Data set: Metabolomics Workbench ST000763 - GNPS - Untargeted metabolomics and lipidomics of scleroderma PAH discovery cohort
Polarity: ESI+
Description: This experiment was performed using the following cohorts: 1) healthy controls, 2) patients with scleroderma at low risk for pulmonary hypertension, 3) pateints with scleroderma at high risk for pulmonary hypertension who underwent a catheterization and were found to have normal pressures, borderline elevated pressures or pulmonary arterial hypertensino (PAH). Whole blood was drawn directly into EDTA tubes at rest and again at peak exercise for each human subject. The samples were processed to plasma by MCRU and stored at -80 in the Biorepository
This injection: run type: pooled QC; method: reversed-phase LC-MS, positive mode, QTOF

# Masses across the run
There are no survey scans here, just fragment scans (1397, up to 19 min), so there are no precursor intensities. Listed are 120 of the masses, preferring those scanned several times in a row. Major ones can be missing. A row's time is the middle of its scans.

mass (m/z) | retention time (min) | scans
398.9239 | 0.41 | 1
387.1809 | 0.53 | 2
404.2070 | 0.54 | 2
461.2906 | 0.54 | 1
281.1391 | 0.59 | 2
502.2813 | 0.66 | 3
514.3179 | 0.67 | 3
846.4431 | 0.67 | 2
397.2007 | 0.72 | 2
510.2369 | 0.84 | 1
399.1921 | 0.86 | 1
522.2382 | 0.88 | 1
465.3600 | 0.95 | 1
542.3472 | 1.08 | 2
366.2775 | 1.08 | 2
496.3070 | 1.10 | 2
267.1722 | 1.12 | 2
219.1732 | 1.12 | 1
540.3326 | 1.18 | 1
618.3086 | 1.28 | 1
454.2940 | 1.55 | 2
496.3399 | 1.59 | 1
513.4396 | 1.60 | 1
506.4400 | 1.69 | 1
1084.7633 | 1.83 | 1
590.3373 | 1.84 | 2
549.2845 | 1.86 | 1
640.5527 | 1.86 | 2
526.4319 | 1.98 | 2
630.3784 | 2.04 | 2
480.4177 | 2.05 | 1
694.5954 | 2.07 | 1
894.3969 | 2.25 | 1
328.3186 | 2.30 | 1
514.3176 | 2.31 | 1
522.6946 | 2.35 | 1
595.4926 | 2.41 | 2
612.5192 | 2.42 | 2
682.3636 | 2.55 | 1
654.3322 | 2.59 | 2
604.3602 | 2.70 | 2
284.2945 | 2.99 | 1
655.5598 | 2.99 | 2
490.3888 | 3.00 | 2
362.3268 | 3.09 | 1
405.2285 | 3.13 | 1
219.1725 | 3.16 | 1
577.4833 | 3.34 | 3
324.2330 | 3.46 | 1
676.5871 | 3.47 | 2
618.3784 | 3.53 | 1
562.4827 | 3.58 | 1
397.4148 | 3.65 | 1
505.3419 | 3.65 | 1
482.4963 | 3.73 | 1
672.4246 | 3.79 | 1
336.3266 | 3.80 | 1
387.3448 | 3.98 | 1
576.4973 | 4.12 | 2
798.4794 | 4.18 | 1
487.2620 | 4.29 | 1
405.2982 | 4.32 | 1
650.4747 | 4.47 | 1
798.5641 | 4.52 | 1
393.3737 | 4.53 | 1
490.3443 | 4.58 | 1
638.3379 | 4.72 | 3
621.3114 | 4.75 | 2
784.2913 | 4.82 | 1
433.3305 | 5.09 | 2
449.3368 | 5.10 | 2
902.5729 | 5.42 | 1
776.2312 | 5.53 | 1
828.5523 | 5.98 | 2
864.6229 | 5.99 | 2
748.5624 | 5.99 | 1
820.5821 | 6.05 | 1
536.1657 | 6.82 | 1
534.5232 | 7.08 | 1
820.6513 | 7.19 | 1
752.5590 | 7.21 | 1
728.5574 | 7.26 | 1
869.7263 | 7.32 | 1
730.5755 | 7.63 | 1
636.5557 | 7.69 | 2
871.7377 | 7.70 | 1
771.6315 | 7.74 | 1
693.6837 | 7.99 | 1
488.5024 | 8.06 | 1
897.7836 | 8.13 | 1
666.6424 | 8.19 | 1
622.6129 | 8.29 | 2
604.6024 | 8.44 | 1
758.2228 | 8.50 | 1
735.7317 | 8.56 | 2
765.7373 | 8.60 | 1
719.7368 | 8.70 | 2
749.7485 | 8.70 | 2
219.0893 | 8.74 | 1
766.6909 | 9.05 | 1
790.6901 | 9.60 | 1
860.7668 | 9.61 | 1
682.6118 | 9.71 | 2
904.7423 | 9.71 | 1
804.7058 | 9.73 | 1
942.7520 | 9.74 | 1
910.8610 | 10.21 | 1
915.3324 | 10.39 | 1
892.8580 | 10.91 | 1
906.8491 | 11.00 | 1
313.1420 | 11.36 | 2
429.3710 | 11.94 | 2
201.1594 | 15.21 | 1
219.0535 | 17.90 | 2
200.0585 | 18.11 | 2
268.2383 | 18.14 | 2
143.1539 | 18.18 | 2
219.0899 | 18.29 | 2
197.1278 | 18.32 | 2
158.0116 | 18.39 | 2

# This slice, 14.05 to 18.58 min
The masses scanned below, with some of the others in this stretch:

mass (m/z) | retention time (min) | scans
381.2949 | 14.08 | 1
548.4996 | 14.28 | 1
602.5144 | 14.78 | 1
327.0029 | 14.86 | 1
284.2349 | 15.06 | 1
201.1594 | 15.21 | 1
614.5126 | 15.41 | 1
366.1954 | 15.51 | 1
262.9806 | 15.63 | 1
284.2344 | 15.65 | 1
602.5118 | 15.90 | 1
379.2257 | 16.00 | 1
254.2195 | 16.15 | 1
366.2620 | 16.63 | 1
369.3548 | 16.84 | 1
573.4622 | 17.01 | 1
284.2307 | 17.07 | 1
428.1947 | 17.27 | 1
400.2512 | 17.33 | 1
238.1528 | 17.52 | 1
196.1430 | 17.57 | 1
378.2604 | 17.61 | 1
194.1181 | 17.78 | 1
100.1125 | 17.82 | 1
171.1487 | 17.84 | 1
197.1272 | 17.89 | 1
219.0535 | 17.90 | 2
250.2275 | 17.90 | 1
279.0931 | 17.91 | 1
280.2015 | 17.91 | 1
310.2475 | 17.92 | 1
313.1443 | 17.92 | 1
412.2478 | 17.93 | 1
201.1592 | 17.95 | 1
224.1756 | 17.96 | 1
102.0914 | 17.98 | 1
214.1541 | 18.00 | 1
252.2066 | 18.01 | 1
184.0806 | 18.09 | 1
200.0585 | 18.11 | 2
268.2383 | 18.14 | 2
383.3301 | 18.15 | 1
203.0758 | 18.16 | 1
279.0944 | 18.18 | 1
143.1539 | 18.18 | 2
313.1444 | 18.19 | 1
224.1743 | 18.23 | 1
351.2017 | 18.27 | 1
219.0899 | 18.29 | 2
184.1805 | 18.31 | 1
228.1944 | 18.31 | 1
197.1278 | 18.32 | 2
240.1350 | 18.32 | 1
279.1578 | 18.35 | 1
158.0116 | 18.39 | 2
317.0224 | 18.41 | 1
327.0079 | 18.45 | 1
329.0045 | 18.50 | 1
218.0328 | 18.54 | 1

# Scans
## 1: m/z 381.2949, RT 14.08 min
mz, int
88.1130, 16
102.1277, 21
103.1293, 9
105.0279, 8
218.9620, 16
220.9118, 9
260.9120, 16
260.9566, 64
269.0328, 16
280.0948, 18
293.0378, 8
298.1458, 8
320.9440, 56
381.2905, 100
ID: Small ions: 102.1277 C6H16N+, 88.1130 C5H14N+.

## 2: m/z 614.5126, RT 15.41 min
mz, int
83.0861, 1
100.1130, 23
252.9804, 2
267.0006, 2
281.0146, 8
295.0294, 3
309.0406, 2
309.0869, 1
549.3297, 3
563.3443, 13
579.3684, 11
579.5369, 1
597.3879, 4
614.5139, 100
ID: Small ions: 100.1130 C6H14N+, 83.0861 C6H11+.

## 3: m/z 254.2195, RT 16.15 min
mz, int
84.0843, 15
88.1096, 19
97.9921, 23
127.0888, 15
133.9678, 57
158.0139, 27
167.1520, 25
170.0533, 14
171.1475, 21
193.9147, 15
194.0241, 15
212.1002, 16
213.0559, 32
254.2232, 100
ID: Unassigned.

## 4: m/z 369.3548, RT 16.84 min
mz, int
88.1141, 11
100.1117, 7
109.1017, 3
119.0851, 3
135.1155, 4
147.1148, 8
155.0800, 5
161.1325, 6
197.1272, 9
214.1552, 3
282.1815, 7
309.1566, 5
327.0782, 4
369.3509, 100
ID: Small ions: 161.1325 C12H17+, 119.0851 C9H11+, 109.1017 C8H13+, 100.1117 C6H14N+.

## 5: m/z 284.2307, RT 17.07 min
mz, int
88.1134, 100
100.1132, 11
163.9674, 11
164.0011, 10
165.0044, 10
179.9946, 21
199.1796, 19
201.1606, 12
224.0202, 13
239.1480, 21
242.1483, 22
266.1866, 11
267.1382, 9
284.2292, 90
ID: Not annotated.

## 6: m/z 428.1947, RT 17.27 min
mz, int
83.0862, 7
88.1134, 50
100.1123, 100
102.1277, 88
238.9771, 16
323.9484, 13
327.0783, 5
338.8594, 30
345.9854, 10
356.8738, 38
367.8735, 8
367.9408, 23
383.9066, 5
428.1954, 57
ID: Small ions: 102.1277 C6H16N+, 100.1123 C6H14N+, 83.0862 C6H11+.

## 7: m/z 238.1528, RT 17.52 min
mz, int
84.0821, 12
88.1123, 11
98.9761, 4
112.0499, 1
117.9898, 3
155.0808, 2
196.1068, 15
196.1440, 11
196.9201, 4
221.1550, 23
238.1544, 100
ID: Precursor loses C3H6 to 196.1068. Small ions: 112.0499 C4H6N3O+, 88.1123 C5H14N+.

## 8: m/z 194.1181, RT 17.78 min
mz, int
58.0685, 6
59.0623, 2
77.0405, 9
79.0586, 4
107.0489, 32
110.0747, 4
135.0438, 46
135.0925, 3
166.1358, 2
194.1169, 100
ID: Ion formula C11H16NO2+; adduct and structure open. This scan alone may not settle the call.
Peak formulas, by exact mass:
  m/z 194.1169 C11H16NO2+ precursor
  m/z 135.0438 C8H7O2+ (loss of C3H9N)
  m/z 107.0489 C7H7O+ (loss of C4H9NO)

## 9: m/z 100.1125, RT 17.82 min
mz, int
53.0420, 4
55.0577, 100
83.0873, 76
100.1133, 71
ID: Ion formula C6H14N+; adduct and structure open.

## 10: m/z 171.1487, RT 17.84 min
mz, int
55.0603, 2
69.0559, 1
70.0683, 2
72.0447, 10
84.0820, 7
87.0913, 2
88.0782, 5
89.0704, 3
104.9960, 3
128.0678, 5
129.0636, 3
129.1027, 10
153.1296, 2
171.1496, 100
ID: Ion C9H19N2O+, likely [M+H]+ of C9H18N2O; structure open.

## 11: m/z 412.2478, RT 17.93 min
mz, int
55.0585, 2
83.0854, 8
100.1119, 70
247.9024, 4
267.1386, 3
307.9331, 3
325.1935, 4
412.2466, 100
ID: Tentative formulas, best first: C25H34NO4+, score 0.82. If right, neutral C25H33NO4, [M+H]+. If C25H34NO4+: fragment formulas: 267.1386 C18H19O2+, 100.1119 C6H14N+, 83.0854 C6H11+.

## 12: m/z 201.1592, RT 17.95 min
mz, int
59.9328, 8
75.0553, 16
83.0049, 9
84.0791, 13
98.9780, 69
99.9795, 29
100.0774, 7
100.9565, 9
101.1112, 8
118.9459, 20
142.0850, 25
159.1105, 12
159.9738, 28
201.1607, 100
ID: Precursor loses C3H9N to 142.0850. Small ions: 75.0553 C2H7N2O+.

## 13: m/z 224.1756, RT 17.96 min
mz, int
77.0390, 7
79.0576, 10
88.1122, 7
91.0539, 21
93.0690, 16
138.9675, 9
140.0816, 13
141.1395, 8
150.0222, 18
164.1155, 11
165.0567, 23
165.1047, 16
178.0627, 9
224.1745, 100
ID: Small ions: 141.1395 C8H17N2+, 93.0690 C7H9+, 91.0539 C7H7+, 88.1122 C5H14N+, 77.0390 C6H5+. Commonly read as 91.0539 (benzyl or tropylium), though other structures fit.

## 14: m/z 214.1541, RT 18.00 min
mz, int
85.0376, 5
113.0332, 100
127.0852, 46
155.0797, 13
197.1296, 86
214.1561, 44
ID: Tentative composition C10H20N3O2+. This scan alone may not settle the call.

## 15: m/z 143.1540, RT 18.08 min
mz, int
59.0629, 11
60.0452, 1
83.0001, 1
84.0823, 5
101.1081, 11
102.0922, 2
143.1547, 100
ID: Ion C8H19N2+, likely [M+H]+ of C8H18N2; structure open.

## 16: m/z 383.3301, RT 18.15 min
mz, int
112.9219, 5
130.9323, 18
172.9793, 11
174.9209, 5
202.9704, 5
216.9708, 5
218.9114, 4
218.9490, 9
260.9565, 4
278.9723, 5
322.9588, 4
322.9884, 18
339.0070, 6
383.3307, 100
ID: Tentative composition C27H43O+. This spectrum alone may not be enough to confirm it.

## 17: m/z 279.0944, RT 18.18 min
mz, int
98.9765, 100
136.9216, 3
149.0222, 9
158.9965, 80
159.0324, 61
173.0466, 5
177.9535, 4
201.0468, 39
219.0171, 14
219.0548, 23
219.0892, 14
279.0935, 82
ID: Ion formula C18H16OP+; adduct and structure open. Much of the strong signal is not assigned to this ion.

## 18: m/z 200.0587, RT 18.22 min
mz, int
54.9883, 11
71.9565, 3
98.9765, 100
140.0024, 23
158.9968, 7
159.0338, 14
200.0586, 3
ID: Probably not a sample metabolite as such: calcium adduct ion, CaC7H14NO3+.

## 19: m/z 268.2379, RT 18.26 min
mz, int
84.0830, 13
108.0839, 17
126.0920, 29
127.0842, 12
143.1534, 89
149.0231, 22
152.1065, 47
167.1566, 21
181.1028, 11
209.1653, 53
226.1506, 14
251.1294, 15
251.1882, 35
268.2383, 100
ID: Tentative formulas, best first: C15H30N3O+, score 0.16. Precursor loses C3H9N to 209.1653. Small ions: 143.1534 C8H19N2+, 126.0920 C7H12NO+.

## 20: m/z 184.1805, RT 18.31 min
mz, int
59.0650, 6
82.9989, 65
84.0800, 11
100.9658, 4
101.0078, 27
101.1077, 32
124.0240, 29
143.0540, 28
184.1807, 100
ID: Tentative composition C10H22N3+. Another ion of the same compound would help confirm this.

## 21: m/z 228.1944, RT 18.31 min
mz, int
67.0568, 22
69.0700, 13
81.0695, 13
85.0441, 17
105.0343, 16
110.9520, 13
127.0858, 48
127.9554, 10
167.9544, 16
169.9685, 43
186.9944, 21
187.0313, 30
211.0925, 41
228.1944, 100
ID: Tentative composition C13H26NO2+. This scan alone may not settle the call.

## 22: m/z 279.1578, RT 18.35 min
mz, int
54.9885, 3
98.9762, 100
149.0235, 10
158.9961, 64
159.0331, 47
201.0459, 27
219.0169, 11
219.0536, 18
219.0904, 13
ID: Probably not a sample metabolite as such: calcium adduct ion, CaC10H27N2O4+.

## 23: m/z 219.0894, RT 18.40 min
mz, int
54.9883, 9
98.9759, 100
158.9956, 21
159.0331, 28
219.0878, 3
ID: Reads as metal adduct ion.

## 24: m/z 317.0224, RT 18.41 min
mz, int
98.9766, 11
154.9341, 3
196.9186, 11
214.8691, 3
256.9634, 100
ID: Reads as inorganic or metal-containing ion.

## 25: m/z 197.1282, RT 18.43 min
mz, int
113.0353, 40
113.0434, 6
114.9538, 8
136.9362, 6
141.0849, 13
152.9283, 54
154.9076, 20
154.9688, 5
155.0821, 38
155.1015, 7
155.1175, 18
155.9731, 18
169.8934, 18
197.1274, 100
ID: Tentative composition C10H17N2O2+. This scan alone may not settle the call.

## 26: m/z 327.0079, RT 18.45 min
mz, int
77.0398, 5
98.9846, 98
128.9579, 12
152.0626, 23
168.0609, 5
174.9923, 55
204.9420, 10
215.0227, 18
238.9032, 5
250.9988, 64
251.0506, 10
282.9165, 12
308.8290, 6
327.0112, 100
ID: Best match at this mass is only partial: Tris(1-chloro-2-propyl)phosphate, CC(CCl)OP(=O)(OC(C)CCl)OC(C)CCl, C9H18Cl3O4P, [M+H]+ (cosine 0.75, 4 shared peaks).

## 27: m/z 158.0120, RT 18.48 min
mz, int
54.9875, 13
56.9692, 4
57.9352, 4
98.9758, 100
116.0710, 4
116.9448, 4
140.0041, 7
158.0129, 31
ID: Reads as inorganic or metal-containing ion.

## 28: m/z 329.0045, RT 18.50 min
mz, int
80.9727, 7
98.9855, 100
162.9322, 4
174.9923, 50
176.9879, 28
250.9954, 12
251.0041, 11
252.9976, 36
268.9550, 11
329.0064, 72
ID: Tentative composition C9H19Cl3O4P+. What was isolated is the M+2 isotope of that ion.

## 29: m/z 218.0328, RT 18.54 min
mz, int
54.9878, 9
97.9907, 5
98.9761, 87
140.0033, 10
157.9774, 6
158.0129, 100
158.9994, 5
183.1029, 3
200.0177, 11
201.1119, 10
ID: Probably not a sample metabolite as such: calcium adduct ion, CaC6H12NO5+.

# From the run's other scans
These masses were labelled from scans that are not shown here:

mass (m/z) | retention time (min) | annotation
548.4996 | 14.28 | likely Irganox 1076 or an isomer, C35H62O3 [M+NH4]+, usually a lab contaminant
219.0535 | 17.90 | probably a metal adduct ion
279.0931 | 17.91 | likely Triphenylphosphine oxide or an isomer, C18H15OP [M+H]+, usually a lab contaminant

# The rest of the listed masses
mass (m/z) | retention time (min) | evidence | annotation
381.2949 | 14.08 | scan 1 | unlabelled
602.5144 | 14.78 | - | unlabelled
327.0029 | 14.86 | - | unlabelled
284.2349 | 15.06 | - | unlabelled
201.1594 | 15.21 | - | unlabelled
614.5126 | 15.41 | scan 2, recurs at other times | unlabelled (perhaps background, or a peak's tail)
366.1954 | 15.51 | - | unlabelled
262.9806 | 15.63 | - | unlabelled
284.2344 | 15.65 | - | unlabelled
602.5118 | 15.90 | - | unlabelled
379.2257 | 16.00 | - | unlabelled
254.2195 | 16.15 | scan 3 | unlabelled
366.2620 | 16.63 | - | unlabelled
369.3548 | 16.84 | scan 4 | unlabelled
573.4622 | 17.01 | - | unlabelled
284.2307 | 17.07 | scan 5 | unlabelled
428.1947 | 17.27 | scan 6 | unlabelled
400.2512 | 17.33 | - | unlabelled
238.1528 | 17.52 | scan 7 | unlabelled
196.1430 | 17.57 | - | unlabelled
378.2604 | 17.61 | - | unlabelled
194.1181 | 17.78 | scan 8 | probably C11H16NO2+
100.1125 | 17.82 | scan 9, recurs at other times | probably C6H14N+ (perhaps background, or a peak's tail)
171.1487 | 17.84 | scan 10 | probably C9H18N2O [M+H]+
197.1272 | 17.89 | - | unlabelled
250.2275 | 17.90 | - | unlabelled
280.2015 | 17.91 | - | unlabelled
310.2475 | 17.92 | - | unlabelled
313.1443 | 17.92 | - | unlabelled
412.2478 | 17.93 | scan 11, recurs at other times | unlabelled (perhaps background, or a peak's tail)
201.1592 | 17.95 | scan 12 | unlabelled
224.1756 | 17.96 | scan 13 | unlabelled
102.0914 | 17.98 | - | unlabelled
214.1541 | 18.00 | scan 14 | tentatively C10H20N3O2+
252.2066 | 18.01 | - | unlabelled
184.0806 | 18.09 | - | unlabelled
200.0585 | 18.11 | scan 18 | probably a calcium adduct ion
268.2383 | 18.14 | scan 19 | unlabelled
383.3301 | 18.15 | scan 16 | tentatively C27H43O+
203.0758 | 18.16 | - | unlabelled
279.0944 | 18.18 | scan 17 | probably C18H16OP+ (the spectrum may be mixed)
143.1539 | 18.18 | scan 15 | probably C8H18N2 [M+H]+
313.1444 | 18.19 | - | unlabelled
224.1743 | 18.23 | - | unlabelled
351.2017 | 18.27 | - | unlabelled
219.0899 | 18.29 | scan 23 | probably a metal adduct ion
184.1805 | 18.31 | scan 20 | tentatively C10H22N3+
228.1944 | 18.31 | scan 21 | tentatively C13H26NO2+
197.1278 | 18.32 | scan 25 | tentatively C10H17N2O2+
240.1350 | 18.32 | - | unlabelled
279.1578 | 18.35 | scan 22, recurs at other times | probably a calcium adduct ion (perhaps background, or a peak's tail)
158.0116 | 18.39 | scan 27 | probably an inorganic or metal-containing ion
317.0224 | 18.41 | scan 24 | probably an inorganic or metal-containing ion
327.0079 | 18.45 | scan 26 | unlabelled
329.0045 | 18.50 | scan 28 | perhaps an isotope peak of C9H19Cl3O4P+
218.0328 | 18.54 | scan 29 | probably a calcium adduct ion